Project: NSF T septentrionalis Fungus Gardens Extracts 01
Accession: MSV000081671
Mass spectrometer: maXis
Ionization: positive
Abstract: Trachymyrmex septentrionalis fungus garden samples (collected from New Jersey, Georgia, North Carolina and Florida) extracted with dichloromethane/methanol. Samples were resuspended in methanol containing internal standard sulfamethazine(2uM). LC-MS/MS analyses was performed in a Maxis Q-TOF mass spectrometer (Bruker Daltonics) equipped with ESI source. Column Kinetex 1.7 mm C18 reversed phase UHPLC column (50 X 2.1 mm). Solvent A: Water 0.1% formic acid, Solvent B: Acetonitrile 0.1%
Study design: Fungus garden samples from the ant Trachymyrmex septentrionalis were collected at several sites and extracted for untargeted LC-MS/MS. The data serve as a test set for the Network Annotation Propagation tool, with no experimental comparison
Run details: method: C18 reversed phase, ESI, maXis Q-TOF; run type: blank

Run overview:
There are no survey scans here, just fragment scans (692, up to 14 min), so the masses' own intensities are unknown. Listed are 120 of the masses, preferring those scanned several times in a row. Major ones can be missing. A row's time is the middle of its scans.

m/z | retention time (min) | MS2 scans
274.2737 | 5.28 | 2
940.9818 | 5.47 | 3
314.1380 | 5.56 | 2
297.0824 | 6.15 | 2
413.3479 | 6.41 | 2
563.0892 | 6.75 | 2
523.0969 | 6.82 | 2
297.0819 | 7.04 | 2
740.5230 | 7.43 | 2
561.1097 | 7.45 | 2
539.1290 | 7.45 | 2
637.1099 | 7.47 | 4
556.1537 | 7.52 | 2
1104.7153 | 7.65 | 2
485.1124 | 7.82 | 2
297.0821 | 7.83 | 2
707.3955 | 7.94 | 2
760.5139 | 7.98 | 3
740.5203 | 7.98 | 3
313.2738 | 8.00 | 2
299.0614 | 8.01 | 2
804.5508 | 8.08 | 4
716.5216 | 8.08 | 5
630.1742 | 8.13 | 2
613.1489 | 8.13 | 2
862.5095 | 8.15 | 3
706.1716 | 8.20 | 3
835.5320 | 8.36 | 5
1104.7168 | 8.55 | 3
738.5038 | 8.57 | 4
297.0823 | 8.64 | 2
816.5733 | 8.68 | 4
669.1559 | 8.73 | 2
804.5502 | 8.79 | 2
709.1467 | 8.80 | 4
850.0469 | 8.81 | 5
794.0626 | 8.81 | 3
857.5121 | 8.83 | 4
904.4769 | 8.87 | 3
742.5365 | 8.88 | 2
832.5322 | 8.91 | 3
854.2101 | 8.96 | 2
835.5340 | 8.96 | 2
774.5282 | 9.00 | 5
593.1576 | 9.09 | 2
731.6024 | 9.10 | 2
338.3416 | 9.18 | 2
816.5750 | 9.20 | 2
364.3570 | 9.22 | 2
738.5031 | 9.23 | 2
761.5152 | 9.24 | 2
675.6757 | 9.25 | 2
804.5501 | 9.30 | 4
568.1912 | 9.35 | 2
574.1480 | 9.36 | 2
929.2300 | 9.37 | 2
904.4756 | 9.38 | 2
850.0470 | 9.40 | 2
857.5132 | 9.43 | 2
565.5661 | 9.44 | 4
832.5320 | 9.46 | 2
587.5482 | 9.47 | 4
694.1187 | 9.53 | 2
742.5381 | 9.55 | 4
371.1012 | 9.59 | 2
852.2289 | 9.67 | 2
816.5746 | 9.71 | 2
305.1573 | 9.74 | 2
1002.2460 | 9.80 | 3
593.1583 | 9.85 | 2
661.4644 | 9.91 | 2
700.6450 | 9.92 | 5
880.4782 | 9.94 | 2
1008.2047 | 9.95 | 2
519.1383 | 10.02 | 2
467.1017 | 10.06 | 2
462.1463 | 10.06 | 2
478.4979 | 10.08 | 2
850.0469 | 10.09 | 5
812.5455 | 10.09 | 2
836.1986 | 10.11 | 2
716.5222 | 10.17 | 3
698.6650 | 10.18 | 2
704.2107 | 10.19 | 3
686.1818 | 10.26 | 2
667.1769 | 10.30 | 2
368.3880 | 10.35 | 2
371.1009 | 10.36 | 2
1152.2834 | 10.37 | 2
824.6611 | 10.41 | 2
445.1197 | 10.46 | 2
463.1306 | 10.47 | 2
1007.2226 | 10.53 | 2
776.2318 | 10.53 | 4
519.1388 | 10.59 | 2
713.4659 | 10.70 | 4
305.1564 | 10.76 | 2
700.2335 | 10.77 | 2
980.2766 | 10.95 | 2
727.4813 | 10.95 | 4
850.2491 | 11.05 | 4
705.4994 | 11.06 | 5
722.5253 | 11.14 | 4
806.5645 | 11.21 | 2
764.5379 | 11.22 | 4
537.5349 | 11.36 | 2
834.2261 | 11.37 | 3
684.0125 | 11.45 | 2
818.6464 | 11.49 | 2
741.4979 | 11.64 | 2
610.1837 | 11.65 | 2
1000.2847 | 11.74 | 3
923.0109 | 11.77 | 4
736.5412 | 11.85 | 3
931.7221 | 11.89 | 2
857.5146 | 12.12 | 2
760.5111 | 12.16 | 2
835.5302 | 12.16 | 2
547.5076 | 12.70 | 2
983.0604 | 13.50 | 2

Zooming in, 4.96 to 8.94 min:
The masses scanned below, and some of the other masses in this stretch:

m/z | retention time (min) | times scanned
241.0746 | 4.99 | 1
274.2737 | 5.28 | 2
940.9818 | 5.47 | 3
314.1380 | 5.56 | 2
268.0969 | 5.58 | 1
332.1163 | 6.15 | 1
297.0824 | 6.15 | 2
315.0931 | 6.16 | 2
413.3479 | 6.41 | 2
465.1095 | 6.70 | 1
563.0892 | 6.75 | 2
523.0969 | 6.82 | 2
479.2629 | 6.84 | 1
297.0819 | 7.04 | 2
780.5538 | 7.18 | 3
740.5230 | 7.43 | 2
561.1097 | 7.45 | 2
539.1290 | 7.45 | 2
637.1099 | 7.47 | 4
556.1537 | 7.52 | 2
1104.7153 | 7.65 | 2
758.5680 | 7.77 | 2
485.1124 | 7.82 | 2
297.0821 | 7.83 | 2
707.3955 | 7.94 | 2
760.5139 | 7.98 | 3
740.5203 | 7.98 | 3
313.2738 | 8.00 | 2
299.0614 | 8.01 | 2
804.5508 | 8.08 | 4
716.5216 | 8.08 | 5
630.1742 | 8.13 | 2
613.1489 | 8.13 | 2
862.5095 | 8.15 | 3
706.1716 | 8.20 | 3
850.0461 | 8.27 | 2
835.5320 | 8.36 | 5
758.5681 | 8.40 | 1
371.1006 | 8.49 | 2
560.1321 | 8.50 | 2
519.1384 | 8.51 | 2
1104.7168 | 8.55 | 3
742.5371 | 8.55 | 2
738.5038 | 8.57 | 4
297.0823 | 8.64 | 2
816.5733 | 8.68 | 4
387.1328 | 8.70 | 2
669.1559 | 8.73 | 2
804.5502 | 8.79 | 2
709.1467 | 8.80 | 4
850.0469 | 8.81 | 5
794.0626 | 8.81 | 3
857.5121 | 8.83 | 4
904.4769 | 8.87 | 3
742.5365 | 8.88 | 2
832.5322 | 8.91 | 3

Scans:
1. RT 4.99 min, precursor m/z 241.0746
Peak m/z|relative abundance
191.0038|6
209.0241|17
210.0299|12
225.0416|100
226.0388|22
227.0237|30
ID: Reads as siloxane background ion.

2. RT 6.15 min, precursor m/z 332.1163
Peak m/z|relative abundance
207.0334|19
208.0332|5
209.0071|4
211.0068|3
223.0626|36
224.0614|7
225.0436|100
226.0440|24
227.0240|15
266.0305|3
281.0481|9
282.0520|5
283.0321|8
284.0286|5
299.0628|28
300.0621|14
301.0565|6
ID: Reads as siloxane background ion.

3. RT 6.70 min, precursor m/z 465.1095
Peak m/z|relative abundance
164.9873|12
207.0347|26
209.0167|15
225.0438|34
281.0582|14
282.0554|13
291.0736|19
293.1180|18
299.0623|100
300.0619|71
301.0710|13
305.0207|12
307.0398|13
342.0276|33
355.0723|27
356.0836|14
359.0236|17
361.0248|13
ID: Reads as siloxane background ion.

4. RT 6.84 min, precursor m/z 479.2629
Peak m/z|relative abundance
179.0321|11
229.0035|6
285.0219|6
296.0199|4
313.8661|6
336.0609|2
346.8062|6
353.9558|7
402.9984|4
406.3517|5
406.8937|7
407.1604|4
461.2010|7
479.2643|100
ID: Tentative composition C21H44NaO8S+. This scan alone may not settle the call.

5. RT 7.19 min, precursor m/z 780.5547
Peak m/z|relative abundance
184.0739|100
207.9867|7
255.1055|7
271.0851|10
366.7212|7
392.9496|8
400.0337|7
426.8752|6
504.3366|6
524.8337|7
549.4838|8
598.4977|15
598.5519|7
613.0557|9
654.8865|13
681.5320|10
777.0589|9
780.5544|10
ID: phosphatidylcholine; PC 36:5; C44H78NO8P; [M+H]+. Only the total of carbons and double bonds is known.
Fragment ions:
184.0739 = C5H15NO4P+
780.5544 = precursor

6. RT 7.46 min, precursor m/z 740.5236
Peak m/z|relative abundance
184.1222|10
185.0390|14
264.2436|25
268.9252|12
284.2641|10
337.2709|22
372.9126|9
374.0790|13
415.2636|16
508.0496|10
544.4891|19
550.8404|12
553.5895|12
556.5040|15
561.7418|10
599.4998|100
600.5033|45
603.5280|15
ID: Level 3: PE 36:4 | C41H74NO8P | [M+H]+. Only the total of carbons and double bonds is known.
Fragment ions:
544.4891 = C39H62N+

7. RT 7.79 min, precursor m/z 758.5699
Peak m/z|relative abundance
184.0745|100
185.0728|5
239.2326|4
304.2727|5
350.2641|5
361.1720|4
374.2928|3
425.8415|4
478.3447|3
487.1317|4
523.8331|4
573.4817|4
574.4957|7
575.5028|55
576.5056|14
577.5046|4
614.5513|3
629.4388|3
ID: Level 3: PC 34:2 | C42H80NO8P | [M+H]+.
Fragment ions:
575.5028 = C37H67O4+

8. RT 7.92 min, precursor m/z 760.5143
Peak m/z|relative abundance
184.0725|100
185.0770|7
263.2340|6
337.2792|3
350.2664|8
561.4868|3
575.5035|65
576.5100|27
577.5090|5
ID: Fragments are those of a phosphatidylserine. Mass fits PS 34:2, C40H74NO10P, as [M+H]+. Sum composition; the individual chains are not resolved.
Fragment ions:
575.5035 = C37H67O4+
576.5100 = C33H71NO4P+

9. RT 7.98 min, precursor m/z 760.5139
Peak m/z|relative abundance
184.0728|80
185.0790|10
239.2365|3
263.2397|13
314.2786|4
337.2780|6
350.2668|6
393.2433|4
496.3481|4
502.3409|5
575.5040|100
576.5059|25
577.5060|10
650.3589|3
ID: PS 34:2, C40H74NO10P, [M+H]+; phosphatidylserine by its class-specific fragments. Only the total of carbons and double bonds is known.
Fragment ions:
393.2433 = C26H33O3+
575.5040 = C37H67O4+

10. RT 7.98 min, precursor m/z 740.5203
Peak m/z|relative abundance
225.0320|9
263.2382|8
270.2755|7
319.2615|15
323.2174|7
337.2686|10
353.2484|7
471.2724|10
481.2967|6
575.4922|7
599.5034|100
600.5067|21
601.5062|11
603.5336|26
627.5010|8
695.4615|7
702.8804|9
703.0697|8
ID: Lipid: PE 36:4 (C41H74NO8P, [M+H]+). Only the total of carbons and double bonds is known.
Fragment ions:
225.0320 = C10H10O4P+
319.2615 = C21H35O2+
353.2484 = C24H33O2+
599.5034 = C39H67O4+
603.5336 = C39H71O4+
695.4615 = C39H68O8P+ (C2H7N lost)

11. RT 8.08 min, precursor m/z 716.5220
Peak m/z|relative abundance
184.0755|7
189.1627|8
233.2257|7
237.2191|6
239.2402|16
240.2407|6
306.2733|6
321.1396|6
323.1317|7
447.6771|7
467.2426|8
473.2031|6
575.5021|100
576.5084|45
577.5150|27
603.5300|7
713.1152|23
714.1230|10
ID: Ion formula C39H75NO8P+; adduct and structure open. Likely class: Glycerophospholipids.
Fragment ions:
184.0755 = C12H10NO+
189.1627 = C14H21+
233.2257 = C17H29+
575.5021 = C37H67O4+

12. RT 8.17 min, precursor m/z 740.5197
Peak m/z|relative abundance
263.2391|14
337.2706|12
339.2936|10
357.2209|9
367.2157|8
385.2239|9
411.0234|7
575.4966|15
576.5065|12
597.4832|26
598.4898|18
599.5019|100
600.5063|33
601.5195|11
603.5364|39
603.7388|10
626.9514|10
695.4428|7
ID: phosphatidylethanolamine; PE 36:4; C41H74NO8P; [M+H]+.
Fragment ions:
357.2209 = C26H29O+
597.4832 = C32H70O7P+
599.5019 = C39H67O4+
601.5195 = C39H69O4+
603.5364 = C39H71O4+

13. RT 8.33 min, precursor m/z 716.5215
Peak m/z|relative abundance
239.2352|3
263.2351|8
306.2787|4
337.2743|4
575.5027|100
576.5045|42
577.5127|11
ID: Lipid: PE 34:2 (C39H74NO8P, [M+H]+).
Fragment ions:
337.2743 = C21H37O3+
575.5027 = C37H67O4+

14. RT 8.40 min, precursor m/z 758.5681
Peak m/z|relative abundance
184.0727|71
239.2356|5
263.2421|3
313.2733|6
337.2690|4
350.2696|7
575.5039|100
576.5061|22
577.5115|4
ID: Level 3: PC 34:2 | C42H80NO8P | [M+H]+.
Fragment ions:
184.0727 = C5H15NO4P+
239.2356 = C16H31O+
313.2733 = C19H37O3+
350.2696 = C21H36NO3+
575.5039 = C37H67O4+

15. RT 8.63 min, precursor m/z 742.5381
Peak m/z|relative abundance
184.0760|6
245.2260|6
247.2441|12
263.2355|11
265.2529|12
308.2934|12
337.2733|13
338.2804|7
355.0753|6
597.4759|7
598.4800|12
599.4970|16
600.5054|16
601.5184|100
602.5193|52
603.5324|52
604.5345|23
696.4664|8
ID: Ion formula C41H77NO8P+; adduct and structure open. Likely class: Glycerophospholipids.
Fragment ions:
184.0760 = C12H10NO+
245.2260 = C18H29+
263.2355 = C18H31O+
265.2529 = C18H33O+
308.2934 = C20H38NO+
337.2733 = C21H37O3+
338.2804 = C17H41NO3P+
601.5184 = C39H69O4+
603.5324 = C39H71O4+

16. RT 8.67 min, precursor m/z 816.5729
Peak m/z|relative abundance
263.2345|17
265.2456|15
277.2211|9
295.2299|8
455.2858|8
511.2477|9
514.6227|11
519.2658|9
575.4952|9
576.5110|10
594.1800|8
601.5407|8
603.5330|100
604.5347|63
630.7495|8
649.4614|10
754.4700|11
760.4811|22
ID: Tentative composition C44H83NO10P+. Likely class: Glycerophospholipids.
Fragment ions:
576.5110 = C33H71NO4P+
601.5407 = C36H73O6+
603.5330 = C39H71O4+

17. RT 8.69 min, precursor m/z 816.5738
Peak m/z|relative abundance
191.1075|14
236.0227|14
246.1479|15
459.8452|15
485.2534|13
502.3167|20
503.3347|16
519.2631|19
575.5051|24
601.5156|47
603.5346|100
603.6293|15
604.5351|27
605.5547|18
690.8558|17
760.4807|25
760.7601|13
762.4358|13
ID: Tentative composition C44H83NO10P+. This scan alone may not settle the call.
Candidates for C44H82NO10P [M+H]+, with the chance of each:
CCCCCC=CCC=CCCCCCCCC(=O)OC(COC(=O)CCCCCCCCCCCCCCCCC)COP(=O)(O)OCCNC(C)C(=O)O: 0.10
CCCCCCCCC=CCCCCCCCC(=O)OCC(COP(=O)(O)OCCNC(=O)OCC)OC(=O)CCCCCCCC=CCCCCCCCC: 0.07
something else: 0.83
Fragment ions:
236.0227 = C11H9O4P+•
246.1479 = C15H20NO2+
485.2534 = C24H40NO7P+•
503.3347 = C23H52O9P+
575.5051 = C37H67O4+
601.5156 = C39H69O4+
603.5346 = C39H71O4+
605.5547 = C42H71NO+•

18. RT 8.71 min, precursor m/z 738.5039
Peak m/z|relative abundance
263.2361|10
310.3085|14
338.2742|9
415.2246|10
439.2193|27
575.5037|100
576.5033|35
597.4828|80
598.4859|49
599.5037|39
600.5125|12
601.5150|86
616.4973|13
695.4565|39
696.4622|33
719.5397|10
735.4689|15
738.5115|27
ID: Likely formula C39H74NO8P ([M+Na]+, ion C39H74NNaO8P+). Likely class: Glycerophospholipids.
Fragment ions:
263.2361 = C18H31O+
415.2246 = C21H36O6P+
575.5037 = C37H67O4+
597.4828 = C37H66NaO4+
600.5125 = C35H71NO4P+
601.5150 = C37H70NaO4+
738.5115 = precursor

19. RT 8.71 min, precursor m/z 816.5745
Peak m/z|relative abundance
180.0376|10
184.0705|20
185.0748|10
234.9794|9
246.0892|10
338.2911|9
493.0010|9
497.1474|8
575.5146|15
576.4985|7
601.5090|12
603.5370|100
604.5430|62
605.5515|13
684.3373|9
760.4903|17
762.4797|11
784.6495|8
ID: Likely formula C44H82NO10P ([M+H]+, ion C44H83NO10P+). Likely class: Glycerophospholipids.
Candidates for C44H82NO10P [M+H]+, with the chance of each:
CCCCCC=CCC=CCCCCCCCC(=O)OC(COC(=O)CCCCCCCCCCCCCCCCC)COP(=O)(O)OCCNC(C)C(=O)O: 0.14
CCCCCCCCC=CCCCCCCCC(=O)OCC(COP(=O)(O)OCCNC(=O)OCC)OC(=O)CCCCCCCC=CCCCCCCCC: 0.10
something else: 0.76
Fragment ions:
246.0892 = C10H17NO4P+
575.5146 = C34H72O4P+
576.4985 = C36H66NO4+
605.5515 = C39H73O4+

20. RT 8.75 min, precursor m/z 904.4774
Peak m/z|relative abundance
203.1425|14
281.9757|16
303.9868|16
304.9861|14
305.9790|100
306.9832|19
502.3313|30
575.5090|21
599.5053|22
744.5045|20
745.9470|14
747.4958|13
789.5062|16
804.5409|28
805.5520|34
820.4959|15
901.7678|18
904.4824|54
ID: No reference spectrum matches. No formula scored well.

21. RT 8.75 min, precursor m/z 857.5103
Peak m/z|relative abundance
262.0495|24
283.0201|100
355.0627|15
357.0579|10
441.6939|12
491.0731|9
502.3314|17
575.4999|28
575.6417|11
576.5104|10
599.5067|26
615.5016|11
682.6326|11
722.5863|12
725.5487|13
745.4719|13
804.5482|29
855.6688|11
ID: Likely formula C43H79O13P ([M+Na]+, ion C43H79NaO13P+). Likely class: Glycerophospholipids. This scan alone may not settle the call.
Fragment ions:
575.4999 = C35H68NaO4+

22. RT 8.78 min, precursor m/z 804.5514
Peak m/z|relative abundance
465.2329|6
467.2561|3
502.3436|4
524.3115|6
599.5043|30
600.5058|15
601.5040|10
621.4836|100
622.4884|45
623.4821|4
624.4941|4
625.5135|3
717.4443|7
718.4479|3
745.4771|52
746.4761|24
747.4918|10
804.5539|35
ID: A weak lead: PC 36:4, C44H80NO8P, [M+Na]+.
Fragment ions:
599.5043 = C39H67O4+
717.4443 = C39H67NaO8P+ (C5H13N lost)
745.4771 = C41H71NaO8P+ (C3H9N lost)
747.4918 = C41H73NaO8P+ (C3H7N lost)
804.5539 = precursor

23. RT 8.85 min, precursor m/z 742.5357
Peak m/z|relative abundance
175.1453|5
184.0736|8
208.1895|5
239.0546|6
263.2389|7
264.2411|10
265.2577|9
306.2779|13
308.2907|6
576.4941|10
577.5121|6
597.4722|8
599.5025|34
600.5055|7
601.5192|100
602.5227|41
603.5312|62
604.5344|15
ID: Ion formula C41H77NO8P+; adduct and structure open. Likely class: Glycerophospholipids.
Fragment ions:
184.0736 = C5H15NO4P+
306.2779 = C20H36NO+
599.5025 = C39H67O4+
601.5192 = C39H69O4+
603.5312 = C39H71O4+

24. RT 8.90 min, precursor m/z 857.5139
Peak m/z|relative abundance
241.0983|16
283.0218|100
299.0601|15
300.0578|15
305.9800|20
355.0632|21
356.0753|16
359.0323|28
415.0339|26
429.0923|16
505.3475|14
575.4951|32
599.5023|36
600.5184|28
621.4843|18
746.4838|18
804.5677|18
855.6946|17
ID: Likely formula C43H79O13P ([M+Na]+, ion C43H79NaO13P+). Likely class: Glycerophospholipids.
Fragment ions:
505.3475 = C28H50NaO6+

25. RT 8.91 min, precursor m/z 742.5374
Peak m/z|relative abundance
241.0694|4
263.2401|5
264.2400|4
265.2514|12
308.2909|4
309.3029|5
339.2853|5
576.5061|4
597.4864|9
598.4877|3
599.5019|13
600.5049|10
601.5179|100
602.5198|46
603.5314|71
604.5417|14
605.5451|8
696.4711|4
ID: Level 3: PE 36:3 | C41H76NO8P | [M+H]+. Sum composition; the individual chains are not resolved.
Fragment ions:
265.2514 = C18H33O+
599.5019 = C39H67O4+
601.5179 = C39H69O4+
603.5314 = C39H71O4+

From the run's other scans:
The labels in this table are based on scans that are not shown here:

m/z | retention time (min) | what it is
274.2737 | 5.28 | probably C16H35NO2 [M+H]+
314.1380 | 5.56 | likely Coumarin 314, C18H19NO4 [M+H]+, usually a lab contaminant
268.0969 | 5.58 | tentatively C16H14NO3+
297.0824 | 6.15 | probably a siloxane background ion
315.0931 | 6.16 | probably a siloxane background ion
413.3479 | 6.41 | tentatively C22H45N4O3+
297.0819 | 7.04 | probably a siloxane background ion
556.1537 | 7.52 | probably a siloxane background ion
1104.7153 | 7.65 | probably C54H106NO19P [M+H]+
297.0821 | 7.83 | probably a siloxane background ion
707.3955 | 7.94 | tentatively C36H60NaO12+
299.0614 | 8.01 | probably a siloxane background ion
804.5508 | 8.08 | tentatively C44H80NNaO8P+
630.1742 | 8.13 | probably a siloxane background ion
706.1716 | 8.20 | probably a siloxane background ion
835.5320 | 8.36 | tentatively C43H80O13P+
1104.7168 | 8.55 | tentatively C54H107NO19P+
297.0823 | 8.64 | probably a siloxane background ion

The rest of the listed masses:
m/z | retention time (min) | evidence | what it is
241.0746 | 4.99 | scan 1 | probably a siloxane background ion
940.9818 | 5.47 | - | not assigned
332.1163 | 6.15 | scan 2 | probably a siloxane background ion
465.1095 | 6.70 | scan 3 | probably a siloxane background ion
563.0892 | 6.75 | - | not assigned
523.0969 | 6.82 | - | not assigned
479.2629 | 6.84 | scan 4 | tentatively C21H44NaO8S+
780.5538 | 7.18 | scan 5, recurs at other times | PC 36:5, C44H78NO8P [M+H]+ (perhaps background, or a peak's tail)
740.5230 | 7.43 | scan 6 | PE 36:4, C41H74NO8P [M+H]+
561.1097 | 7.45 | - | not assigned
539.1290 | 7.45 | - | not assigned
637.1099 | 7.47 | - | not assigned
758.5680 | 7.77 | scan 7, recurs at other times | PC 34:2, C42H80NO8P [M+H]+ (perhaps background, or a peak's tail)
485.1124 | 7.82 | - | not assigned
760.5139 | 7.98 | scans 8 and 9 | PS 34:2, C40H74NO10P [M+H]+
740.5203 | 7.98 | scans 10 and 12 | PE 36:4, C41H74NO8P [M+H]+
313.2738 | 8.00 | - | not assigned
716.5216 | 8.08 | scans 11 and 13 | PE 34:2, C39H74NO8P [M+H]+
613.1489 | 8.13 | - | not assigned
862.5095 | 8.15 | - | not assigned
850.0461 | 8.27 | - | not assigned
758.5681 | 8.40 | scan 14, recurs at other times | PC 34:2, C42H80NO8P [M+H]+ (perhaps background, or a peak's tail)
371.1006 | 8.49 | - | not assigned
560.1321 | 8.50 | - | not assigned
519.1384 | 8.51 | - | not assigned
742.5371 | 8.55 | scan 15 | C41H77NO8P+
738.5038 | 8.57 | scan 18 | probably C39H74NO8P [M+Na]+
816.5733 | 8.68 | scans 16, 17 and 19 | probably C44H82NO10P [M+H]+
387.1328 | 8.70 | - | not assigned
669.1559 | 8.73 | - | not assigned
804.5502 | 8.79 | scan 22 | tentatively PC 36:4, C44H80NO8P [M+Na]+
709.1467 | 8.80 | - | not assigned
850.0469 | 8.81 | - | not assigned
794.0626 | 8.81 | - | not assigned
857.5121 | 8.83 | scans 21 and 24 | probably C43H79O13P [M+Na]+
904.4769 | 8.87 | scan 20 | not assigned
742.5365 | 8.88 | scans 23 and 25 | PE 36:3, C41H76NO8P [M+H]+
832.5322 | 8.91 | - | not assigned